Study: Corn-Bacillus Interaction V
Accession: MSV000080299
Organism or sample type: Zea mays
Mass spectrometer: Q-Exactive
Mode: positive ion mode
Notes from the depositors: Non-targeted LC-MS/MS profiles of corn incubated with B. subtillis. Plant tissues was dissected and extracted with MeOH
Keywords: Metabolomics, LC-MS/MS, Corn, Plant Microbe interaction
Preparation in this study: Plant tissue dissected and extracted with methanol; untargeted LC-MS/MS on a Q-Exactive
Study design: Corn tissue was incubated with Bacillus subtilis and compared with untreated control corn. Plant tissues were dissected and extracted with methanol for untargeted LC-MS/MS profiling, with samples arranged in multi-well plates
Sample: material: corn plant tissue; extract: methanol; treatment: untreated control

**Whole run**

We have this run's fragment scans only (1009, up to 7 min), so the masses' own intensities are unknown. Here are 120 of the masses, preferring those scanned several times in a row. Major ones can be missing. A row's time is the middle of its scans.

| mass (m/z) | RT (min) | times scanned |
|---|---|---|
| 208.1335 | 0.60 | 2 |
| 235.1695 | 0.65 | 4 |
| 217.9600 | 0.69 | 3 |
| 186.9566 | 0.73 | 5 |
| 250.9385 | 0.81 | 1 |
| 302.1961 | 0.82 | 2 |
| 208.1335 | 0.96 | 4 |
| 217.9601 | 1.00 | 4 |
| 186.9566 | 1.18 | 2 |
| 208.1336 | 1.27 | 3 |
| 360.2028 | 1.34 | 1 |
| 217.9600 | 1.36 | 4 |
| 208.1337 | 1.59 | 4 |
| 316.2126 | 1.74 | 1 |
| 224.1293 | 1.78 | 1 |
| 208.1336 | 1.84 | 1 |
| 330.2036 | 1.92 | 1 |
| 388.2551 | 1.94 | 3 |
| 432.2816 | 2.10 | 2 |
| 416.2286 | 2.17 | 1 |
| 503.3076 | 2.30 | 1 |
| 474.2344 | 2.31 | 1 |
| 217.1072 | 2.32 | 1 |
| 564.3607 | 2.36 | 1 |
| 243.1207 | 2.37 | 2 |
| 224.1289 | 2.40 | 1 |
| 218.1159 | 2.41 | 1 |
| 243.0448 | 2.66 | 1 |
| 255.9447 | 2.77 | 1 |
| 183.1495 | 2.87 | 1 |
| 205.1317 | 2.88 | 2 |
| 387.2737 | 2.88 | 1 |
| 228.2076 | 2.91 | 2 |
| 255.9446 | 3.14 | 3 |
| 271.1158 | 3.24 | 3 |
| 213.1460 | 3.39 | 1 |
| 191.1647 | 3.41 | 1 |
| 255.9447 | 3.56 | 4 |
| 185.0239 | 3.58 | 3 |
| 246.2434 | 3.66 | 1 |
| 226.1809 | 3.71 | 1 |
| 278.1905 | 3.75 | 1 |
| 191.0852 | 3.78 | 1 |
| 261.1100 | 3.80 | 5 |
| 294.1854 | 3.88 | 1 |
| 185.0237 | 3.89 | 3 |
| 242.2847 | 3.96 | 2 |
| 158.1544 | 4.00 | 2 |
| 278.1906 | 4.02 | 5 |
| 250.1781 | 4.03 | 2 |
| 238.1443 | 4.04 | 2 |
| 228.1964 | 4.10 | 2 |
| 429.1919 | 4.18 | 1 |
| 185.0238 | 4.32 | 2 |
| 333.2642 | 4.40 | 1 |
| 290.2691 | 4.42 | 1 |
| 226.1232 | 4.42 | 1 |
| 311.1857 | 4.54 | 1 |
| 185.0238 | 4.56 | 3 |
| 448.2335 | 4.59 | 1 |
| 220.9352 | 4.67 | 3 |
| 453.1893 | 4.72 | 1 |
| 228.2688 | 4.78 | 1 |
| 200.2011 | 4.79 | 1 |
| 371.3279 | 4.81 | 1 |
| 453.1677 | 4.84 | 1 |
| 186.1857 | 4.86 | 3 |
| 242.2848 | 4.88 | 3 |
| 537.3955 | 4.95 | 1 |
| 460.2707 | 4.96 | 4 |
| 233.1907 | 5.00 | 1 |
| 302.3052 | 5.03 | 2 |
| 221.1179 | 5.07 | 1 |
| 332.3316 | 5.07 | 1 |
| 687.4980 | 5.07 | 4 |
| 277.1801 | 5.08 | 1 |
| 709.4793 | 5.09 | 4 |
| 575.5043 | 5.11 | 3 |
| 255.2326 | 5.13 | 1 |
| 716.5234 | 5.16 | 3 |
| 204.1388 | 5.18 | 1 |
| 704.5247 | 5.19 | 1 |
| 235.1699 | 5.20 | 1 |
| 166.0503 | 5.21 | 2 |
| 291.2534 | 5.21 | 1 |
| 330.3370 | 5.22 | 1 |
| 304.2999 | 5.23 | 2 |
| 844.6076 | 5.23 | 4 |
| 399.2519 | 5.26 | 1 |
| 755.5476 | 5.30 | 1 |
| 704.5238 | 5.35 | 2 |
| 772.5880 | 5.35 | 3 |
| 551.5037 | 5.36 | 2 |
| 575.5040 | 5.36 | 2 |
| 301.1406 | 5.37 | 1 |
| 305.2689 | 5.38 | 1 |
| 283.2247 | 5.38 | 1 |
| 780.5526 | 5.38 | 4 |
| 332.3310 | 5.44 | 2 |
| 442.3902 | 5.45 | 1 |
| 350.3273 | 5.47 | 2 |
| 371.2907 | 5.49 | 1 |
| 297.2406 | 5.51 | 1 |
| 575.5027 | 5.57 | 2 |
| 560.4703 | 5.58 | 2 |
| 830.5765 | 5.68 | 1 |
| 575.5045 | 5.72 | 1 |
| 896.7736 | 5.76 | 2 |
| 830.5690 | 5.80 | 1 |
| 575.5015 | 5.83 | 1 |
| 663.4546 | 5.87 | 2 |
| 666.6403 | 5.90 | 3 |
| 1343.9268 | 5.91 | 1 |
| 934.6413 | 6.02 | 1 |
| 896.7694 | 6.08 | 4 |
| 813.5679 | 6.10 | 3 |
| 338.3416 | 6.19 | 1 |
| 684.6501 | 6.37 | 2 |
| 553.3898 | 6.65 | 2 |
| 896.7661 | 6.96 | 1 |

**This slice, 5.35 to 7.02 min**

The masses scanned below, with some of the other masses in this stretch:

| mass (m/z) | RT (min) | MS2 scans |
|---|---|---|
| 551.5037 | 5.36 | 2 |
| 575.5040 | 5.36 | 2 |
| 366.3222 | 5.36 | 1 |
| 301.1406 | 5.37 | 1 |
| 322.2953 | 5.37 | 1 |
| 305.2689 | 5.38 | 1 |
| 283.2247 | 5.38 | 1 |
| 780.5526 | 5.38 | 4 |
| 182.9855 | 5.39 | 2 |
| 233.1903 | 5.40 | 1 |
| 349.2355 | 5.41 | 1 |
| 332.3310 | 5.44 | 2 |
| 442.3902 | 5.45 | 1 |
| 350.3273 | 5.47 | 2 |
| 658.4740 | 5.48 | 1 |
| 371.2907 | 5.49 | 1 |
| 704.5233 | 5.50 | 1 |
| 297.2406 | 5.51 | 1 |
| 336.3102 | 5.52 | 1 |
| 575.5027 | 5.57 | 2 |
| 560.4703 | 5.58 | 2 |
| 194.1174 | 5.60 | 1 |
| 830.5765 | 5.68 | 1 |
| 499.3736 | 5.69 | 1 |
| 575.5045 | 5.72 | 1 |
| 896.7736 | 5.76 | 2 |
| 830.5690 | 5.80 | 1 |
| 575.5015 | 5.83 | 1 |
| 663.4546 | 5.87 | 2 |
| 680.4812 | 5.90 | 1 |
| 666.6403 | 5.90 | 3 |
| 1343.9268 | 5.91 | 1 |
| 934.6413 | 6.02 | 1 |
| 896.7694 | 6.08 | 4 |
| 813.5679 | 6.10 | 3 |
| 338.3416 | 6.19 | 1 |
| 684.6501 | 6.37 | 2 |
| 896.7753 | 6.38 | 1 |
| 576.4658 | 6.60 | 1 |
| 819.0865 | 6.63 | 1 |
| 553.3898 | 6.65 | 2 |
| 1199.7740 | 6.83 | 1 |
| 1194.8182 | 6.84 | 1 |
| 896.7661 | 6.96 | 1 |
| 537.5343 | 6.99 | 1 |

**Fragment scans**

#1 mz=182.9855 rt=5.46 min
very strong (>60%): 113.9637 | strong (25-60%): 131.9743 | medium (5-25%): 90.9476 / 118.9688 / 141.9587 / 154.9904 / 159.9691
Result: Reads as inorganic or metal-containing ion. (p = 0.80)

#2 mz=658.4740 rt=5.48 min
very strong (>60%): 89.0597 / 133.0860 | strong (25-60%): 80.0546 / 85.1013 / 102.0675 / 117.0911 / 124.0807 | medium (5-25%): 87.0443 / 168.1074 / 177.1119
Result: C32H68NO12+; most likely C32H64O12 as [M+NH4]+. No structure assigned. (p = 0.86).
Peak assignments:
  177.1119 = C8H17O4+
  133.0860 = C6H13O3+
  117.0911 = C6H13O2+
  89.0597 = C4H9O2+
  87.0443 = C4H7O2+
  85.1013 = C6H13+

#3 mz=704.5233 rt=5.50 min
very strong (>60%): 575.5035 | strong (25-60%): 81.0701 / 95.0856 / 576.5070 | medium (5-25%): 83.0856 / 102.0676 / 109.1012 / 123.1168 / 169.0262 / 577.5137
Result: C38H75NO8P+; most likely C38H71O8P as [M+NH4]+. No structure assigned. (p = 0.95). Class: Glycerophospholipids.
Peak assignments:
  575.5035 = C37H67O4+
  169.0262 = C4H10O5P+
  123.1168 = C9H15+
  109.1012 = C8H13+
  95.0856 = C7H11+
  83.0856 = C6H11+
  81.0701 = C6H9+

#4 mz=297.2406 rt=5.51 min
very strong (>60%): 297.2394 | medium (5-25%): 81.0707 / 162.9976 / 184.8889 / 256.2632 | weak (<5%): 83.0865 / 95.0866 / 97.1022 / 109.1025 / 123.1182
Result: Formula: undetermined. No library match.

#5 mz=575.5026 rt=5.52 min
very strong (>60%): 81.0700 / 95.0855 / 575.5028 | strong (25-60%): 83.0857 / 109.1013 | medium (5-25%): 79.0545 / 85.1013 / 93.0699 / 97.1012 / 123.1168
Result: Candidate ion formulas, none certain: C37H67O4+ 0.82. Assuming C37H67O4+: fragment formulas: 123.1168 C9H15+, 109.1013 C8H13+, 97.1012 C7H13+, 95.0855 C7H11+, 93.0699 C7H9+, 85.1013 C6H13+, 83.0857 C6H11+, 81.0700 C6H9+, 79.0545 C6H7+. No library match.

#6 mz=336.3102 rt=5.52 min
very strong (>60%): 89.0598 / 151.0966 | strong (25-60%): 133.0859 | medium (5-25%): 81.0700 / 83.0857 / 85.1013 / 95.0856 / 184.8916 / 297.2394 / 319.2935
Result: Likely Triethylene Glycol Monododecyl Ether, CCCCCCCCCCCCOCCOCCOCCO or a close isomer (C18H38O4, [M+NH4]+). (p = 0.76).
Peak assignments:
  151.0966 = C6H15O4+ (loss of C12H27N)
  95.0856 = C7H11+
  85.1013 = C6H13+
  83.0857 = C6H11+
  81.0700 = C6H9+

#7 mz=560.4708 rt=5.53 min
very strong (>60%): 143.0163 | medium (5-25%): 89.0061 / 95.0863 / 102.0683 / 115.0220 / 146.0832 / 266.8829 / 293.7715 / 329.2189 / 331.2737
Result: [M+NH4]+ of C32H62O4S; a weak lead is dodecyl 3-(3-oxo-3-tetradecoxypropyl)sulfanylpropanoate, CCCCCCCCCCCCCCOC(=O)CCSCCC(=O)OCCCCCCCCCCCC or something close to it. A better scan would help confirm this. (p = 0.61).
Peak assignments:
  143.0163 = C6H7O2S+
  115.0220 = C5H7OS+
  95.0863 = C7H11+
  89.0061 = C3H5OS+

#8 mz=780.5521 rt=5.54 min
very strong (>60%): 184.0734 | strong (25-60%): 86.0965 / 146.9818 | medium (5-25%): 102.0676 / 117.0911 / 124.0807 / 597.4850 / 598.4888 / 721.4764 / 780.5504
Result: Ion formula probably C42H80NNaO8P+. (p = 0.78).
Peak assignments:
  780.5504 = C42H80NNaO8P+ precursor
  721.4764 = C39H71NaO8P+ (loss of C3H9N)
  146.9818 = C2H5NaO4P+
  117.0911 = C6H13O2+
  86.0965 = C5H12N+

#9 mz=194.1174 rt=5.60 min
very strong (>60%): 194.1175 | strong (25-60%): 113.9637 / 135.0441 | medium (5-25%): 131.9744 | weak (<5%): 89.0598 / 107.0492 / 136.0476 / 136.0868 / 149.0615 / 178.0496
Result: Ion formula probably C11H16NO2+. (p = 0.79).
Peak assignments:
  194.1175 = C11H16NO2+ precursor
  135.0441 = C8H7O2+ (loss of C3H9N)
  107.0492 = C7H7O+ (loss of C4H9NO)

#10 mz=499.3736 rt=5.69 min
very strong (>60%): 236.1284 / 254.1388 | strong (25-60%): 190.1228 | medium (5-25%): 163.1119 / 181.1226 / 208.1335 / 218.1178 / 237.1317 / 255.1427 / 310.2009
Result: Ion formula probably C27H51N2O6+. (p = 0.61).
Peak assignments:
  310.2009 = C17H28NO4+ (loss of C10H23NO2)
  254.1388 = C13H20NO4+
  236.1284 = C13H18NO3+
  218.1178 = C13H16NO2+
  208.1335 = C12H18NO2+
  190.1228 = C12H16NO+
  181.1226 = C11H17O2+
  163.1119 = C11H15O+

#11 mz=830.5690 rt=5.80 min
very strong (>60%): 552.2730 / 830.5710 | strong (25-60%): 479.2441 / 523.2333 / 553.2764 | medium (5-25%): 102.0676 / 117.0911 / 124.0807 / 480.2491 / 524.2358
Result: Formula: undetermined. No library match.

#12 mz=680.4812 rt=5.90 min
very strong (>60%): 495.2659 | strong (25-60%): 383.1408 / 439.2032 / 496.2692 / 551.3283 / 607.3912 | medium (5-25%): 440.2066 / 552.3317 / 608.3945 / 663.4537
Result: Likely Tris(2,4-di-tert-butylphenyl)phosphate, CC(C)(C)c1ccc(OP(=O)(Oc2ccc(C(C)(C)C)cc2C(C)(C)C)Oc2ccc(C(C)(C)C)cc2C(C)(C)C)c(C(C)(C)C)c1 (C42H63O4P, [M+NH4]+). (p = 0.79).
Peak assignments:
  663.4537 = C42H64O4P+ (loss of NH3)
  607.3912 = C38H56O4P+ (loss of C4H11N)
  551.3283 = C34H48O4P+ (loss of C8H19N)
  495.2659 = C30H40O4P+ (loss of C12H27N)
  439.2032 = C26H32O4P+
  383.1408 = C22H24O4P+
Ranked candidates for C42H63O4P [M+NH4]+:
  79% Tris(2,4-di-tert-butylphenyl)phosphate, CC(C)(C)c1ccc(OP(=O)(Oc2ccc(C(C)(C)C)cc2C(C)(C)C)Oc2ccc(C(C)(C)C)cc2C(C)(C)C)c(C(C)(C)C)c1
  21% other

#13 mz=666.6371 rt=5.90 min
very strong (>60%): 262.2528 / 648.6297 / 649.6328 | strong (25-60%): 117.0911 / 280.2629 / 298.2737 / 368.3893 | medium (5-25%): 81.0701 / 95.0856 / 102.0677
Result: C42H84NO4+; most likely C42H83NO4 as [M+H]+. No structure assigned. (p = 0.75).
Peak assignments:
  648.6297 = C42H82NO3+ (loss of H2O)
  368.3893 = C24H50NO+
  298.2737 = C18H36NO2+
  280.2629 = C18H34NO+
  262.2528 = C18H32N+
  117.0911 = C6H13O2+
  95.0856 = C7H11+
  81.0701 = C6H9+

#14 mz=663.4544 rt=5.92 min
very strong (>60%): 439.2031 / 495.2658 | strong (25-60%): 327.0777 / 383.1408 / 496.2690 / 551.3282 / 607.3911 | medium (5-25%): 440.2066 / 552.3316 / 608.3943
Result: Comes out with scan 12, and together they fit one molecule, C42H63O4P, as [M+NH4]+ there and [M+H]+ here. [M+H]+, C42H63O4P, CC(C)(C)c1ccc(OP(=O)(Oc2ccc(C(C)(C)C)cc2C(C)(C)C)Oc2ccc(C(C)(C)C)cc2C(C)(C)C)c(C(C)(C)C)c1, Tris(2,4-di-tert-butylphenyl)phosphate [level 2].
Peak assignments:
  607.3911 = C38H56O4P+ (loss of C4H8)
  551.3282 = C34H48O4P+ (loss of C8H16)
  495.2658 = C30H40O4P+ (loss of C12H24)
  439.2031 = C26H32O4P+
  383.1408 = C22H24O4P+
  327.0777 = C18H16O4P+

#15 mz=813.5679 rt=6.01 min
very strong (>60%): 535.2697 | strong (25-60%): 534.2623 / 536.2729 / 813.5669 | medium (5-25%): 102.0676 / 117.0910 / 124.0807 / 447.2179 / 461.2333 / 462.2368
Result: Formula: undetermined. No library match.

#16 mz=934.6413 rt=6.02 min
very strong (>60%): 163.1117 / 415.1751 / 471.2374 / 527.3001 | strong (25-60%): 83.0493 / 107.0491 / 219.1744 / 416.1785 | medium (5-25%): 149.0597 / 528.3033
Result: Likely CC(C)(C)c1cc(CCC(=O)OCC(CO)(COC(=O)CCc2cc(C(C)(C)C)c(O)c(C(C)(C)C)c2)COC(=O)CCc2cc(C(C)(C)C)c(O)c(C(C)(C)C)c2)cc(C(C)(C)C)c1O (C56H84O10, [M+NH4]+). (p = 0.75).
Peak assignments:
  527.3001 = C31H43O7+
  471.2374 = C27H35O7+
  415.1751 = C23H27O7+
  219.1744 = C15H23O+
  163.1117 = C11H15O+
  149.0597 = C9H9O2+
  107.0491 = C7H7O+ hydroxybenzyl
  83.0493 = C5H7O+
Ranked candidates for C56H84O10 [M+NH4]+:
  75% CC(C)(C)c1cc(CCC(=O)OCC(CO)(COC(=O)CCc2cc(C(C)(C)C)c(O)c(C(C)(C)C)c2)COC(=O)CCc2cc(C(C)(C)C)c(O)c(C(C)(C)C)c2)cc(C(C)(C)C)c1O
  25% other

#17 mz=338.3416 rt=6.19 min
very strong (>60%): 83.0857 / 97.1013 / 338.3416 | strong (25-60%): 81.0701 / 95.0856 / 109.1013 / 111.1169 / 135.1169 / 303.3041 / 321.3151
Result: C22H44NO+; most likely C22H43NO as [M+H]+. No structure assigned. (p = 0.98). Class: Fatty Acyls.
Peak assignments:
  338.3416 = C22H44NO+ precursor
  321.3151 = C22H41O+ (loss of NH3)
  303.3041 = C22H39+ (loss of H2O + NH3)
  135.1169 = C10H15+
  111.1169 = C8H15+
  109.1013 = C8H13+
  97.1013 = C7H13+
  95.0856 = C7H11+
  83.0857 = C6H11+
  81.0701 = C6H9+

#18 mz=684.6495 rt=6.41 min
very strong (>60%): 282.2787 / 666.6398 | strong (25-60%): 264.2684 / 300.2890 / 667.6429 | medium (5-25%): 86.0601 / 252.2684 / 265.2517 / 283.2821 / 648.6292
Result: C42H86NO5+; most likely C42H85NO5 as [M+H]+. No structure assigned. (p = 0.99).
Peak assignments:
  666.6398 = C42H84NO4+ (loss of H2O)
  648.6292 = C42H82NO3+ (loss of 2 H2O)
  300.2890 = C18H38NO2+
  282.2787 = C18H36NO+
  265.2517 = C18H33O+
  264.2684 = C18H34N+
  252.2684 = C17H34N+
  86.0601 = C4H8NO+

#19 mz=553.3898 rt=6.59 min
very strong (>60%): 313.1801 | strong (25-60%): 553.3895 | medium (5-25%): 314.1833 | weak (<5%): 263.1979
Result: C30H58NaO5S+; most likely C30H58O5S as [M+Na]+. No structure assigned. (p = 0.71).
Peak assignments:
  553.3895 = C30H58NaO5S+ precursor
  313.1801 = C15H30NaO3S+
  263.1979 = C15H28NaO2+
Ranked candidates for C30H58O5S [M+Na]+:
  37% Didodecyl 3,3'-sulphinylbispropionate, CCCCCCCCCCCCOC(=O)CC[S+]([O-])CCC(=O)OCCCCCCCCCCCC
  63% other

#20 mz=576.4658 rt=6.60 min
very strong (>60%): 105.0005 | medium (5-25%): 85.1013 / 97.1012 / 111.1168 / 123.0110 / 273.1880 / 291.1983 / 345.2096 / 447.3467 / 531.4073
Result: C32H66NO5S+; most likely C32H62O5S as [M+NH4]+. No structure assigned. (p = 0.81). Class: Carboxylic acids and derivatives.
Peak assignments:
  531.4073 = C30H59O5S+ (loss of C2H7N)
  291.1983 = C15H31O3S+
  273.1880 = C15H29O2S+
  123.0110 = C3H7O3S+
  111.1168 = C8H15+
  105.0005 = C3H5O2S+
  97.1012 = C7H13+
  85.1013 = C6H13+
Ranked candidates for C32H62O5S [M+NH4]+:
  19% CCCCCCCCCCCCCCOC(=O)CCS(=O)CCC(=O)OCCCCCCCCCCCC (in silico)
  81% other

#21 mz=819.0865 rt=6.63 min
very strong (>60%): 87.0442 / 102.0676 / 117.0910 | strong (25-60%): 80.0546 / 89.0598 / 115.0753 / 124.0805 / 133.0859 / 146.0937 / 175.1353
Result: Formula: undetermined. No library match.

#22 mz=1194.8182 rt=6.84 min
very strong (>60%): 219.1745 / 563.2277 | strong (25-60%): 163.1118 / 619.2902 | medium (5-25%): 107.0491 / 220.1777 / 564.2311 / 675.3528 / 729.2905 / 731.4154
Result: Likely Antioxidant 1010, CC(C)(C)c1cc(CCC(=O)OCC(COC(=O)CCc2cc(C(C)(C)C)c(O)c(C(C)(C)C)c2)(COC(=O)CCc2cc(C(C)(C)C)c(O)c(C(C)(C)C)c2)COC(=O)CCc2cc(C(C)(C)C)c(O)c(C(C)(C)C)c2)cc(C(C)(C)C)c1O (C73H108O12, [M+NH4]+). (p = 0.84).
Peak assignments:
  731.4154 = C44H59O9+
  729.2905 = C41H45O12+
  675.3528 = C40H51O9+
  219.1745 = C15H23O+
  163.1118 = C11H15O+
  107.0491 = C7H7O+ hydroxybenzyl
Ranked candidates for C73H108O12 [M+NH4]+:
  84% Antioxidant 1010, CC(C)(C)c1cc(CCC(=O)OCC(COC(=O)CCc2cc(C(C)(C)C)c(O)c(C(C)(C)C)c2)(COC(=O)CCc2cc(C(C)(C)C)c(O)c(C(C)(C)C)c2)COC(=O)CCc2cc(C(C)(C)C)c(O)c(C(C)(C)C)c2)cc(C(C)(C)C)c1O
  16% other

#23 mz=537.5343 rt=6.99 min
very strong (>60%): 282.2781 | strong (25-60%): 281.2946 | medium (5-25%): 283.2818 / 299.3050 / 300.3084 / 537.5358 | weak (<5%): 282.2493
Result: [M+H]+ of C34H68N2O2; a weak lead is N-[2-(hexadecanoylamino)ethyl]hexadecanamide, CCCCCCCCCCCCCCCC(=O)NCCNC(=O)CCCCCCCCCCCCCCC or something close to it. (p = 0.68).
Peak assignments:
  537.5358 = C34H69N2O2+ precursor
  299.3050 = C18H39N2O+
  282.2781 = C18H36NO+
  281.2946 = C18H37N2+

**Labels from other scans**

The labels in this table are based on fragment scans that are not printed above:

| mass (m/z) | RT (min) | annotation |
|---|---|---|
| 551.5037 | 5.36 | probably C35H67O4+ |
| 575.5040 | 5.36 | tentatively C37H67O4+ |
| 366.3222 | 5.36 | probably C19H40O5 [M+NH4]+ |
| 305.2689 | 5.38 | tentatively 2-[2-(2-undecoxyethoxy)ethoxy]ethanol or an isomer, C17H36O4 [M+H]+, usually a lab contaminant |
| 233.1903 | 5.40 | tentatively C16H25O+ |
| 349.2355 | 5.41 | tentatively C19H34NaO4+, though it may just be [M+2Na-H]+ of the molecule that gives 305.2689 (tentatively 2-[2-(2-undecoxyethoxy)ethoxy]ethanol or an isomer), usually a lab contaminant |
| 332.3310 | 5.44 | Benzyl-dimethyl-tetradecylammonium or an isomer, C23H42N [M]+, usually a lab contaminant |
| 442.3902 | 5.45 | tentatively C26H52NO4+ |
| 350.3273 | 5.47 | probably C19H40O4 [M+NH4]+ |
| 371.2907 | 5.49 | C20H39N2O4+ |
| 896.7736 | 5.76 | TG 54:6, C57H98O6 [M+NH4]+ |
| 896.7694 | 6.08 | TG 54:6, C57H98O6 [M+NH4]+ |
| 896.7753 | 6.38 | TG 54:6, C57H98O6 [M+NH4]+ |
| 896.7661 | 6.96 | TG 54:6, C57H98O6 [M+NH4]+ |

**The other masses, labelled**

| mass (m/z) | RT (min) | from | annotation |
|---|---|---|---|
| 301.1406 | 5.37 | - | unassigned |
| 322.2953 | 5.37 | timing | probably [M+NH4]+ of the molecule that gives 305.2689 (tentatively 2-[2-(2-undecoxyethoxy)ethoxy]ethanol or an isomer), usually a lab contaminant |
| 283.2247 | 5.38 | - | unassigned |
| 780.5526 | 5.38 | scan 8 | tentatively C42H80NNaO8P+ |
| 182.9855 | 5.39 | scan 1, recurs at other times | probably an inorganic or metal-containing ion (perhaps background, or a peak's tail) |
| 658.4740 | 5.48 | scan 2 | probably C32H64O12 [M+NH4]+ |
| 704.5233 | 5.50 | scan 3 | probably C38H71O8P [M+NH4]+ |
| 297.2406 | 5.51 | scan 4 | unassigned |
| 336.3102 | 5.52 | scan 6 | likely Triethylene Glycol Monododecyl Ether or an isomer, C18H38O4 [M+NH4]+, usually a lab contaminant |
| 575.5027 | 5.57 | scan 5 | unassigned |
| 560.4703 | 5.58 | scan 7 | tentatively dodecyl 3-(3-oxo-3-tetradecoxypropyl)sulfanylpropanoate or an isomer, C32H62O4S [M+NH4]+, usually a lab contaminant |
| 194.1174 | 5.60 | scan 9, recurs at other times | tentatively C11H16NO2+ (perhaps background, or a peak's tail) |
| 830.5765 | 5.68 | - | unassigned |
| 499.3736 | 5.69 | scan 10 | tentatively C27H51N2O6+ |
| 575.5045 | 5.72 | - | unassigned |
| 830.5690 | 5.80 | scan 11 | unassigned |
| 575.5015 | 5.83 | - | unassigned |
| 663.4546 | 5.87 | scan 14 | putatively Tris(2,4-di-tert-butylphenyl)phosphate, C42H63O4P [M+H]+, usually a lab contaminant |
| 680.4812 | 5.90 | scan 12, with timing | probably [M+NH4]+ of the molecule that gives 663.4546 (putatively Tris(2,4-di-tert-butylphenyl)phosphate), usually a lab contaminant |
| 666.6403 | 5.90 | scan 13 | probably C42H83NO4 [M+H]+ |
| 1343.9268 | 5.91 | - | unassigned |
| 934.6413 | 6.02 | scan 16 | likely CC(C)(C)c1cc(CCC(=O)OCC(CO)(COC(=O)CCc2cc(C(C)(C)C)c(O)c(C(C)(C)C)c2)COC(=O)CCc2cc(C(C)(C)C)c(O)c(C(C)(C)C)c2)cc(C(C)(C)C)c1O, C56H84O10 [M+NH4]+, usually a lab contaminant |
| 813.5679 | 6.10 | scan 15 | unassigned |
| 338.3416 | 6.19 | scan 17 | probably C22H43NO [M+H]+ |
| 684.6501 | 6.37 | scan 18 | probably C42H85NO5 [M+H]+ |
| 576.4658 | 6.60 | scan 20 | probably C32H62O5S [M+NH4]+ |
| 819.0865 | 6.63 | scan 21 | unassigned |
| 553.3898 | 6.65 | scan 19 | probably C30H58O5S [M+Na]+ |
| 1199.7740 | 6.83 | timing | probably [M+Na]+ of the molecule that gives 1194.8182 (likely Antioxidant 1010), usually a lab contaminant |
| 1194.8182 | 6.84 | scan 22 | likely Antioxidant 1010, C73H108O12 [M+NH4]+, usually a lab contaminant |
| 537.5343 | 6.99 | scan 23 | tentatively N-[2-(hexadecanoylamino)ethyl]hexadecanamide or an isomer, C34H68N2O2 [M+H]+, usually a lab contaminant |

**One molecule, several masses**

- At 5.38 min, 2 masses probably come from one molecule, tentatively 2-[2-(2-undecoxyethoxy)ethoxy]ethanol or an isomer (C17H36O4), usually a lab contaminant: 305.2689 [M+H]+ and 322.2953 [M+NH4]+.
- At 5.87 min, 2 masses probably come from one molecule, putatively Tris(2,4-di-tert-butylphenyl)phosphate (C42H63O4P), usually a lab contaminant: 663.4546 [M+H]+ and 680.4812 [M+NH4]+.
- At 6.84 min, 2 masses probably come from one molecule, likely Antioxidant 1010 (C73H108O12), usually a lab contaminant: 1194.8182 [M+NH4]+ and 1199.7740 [M+Na]+.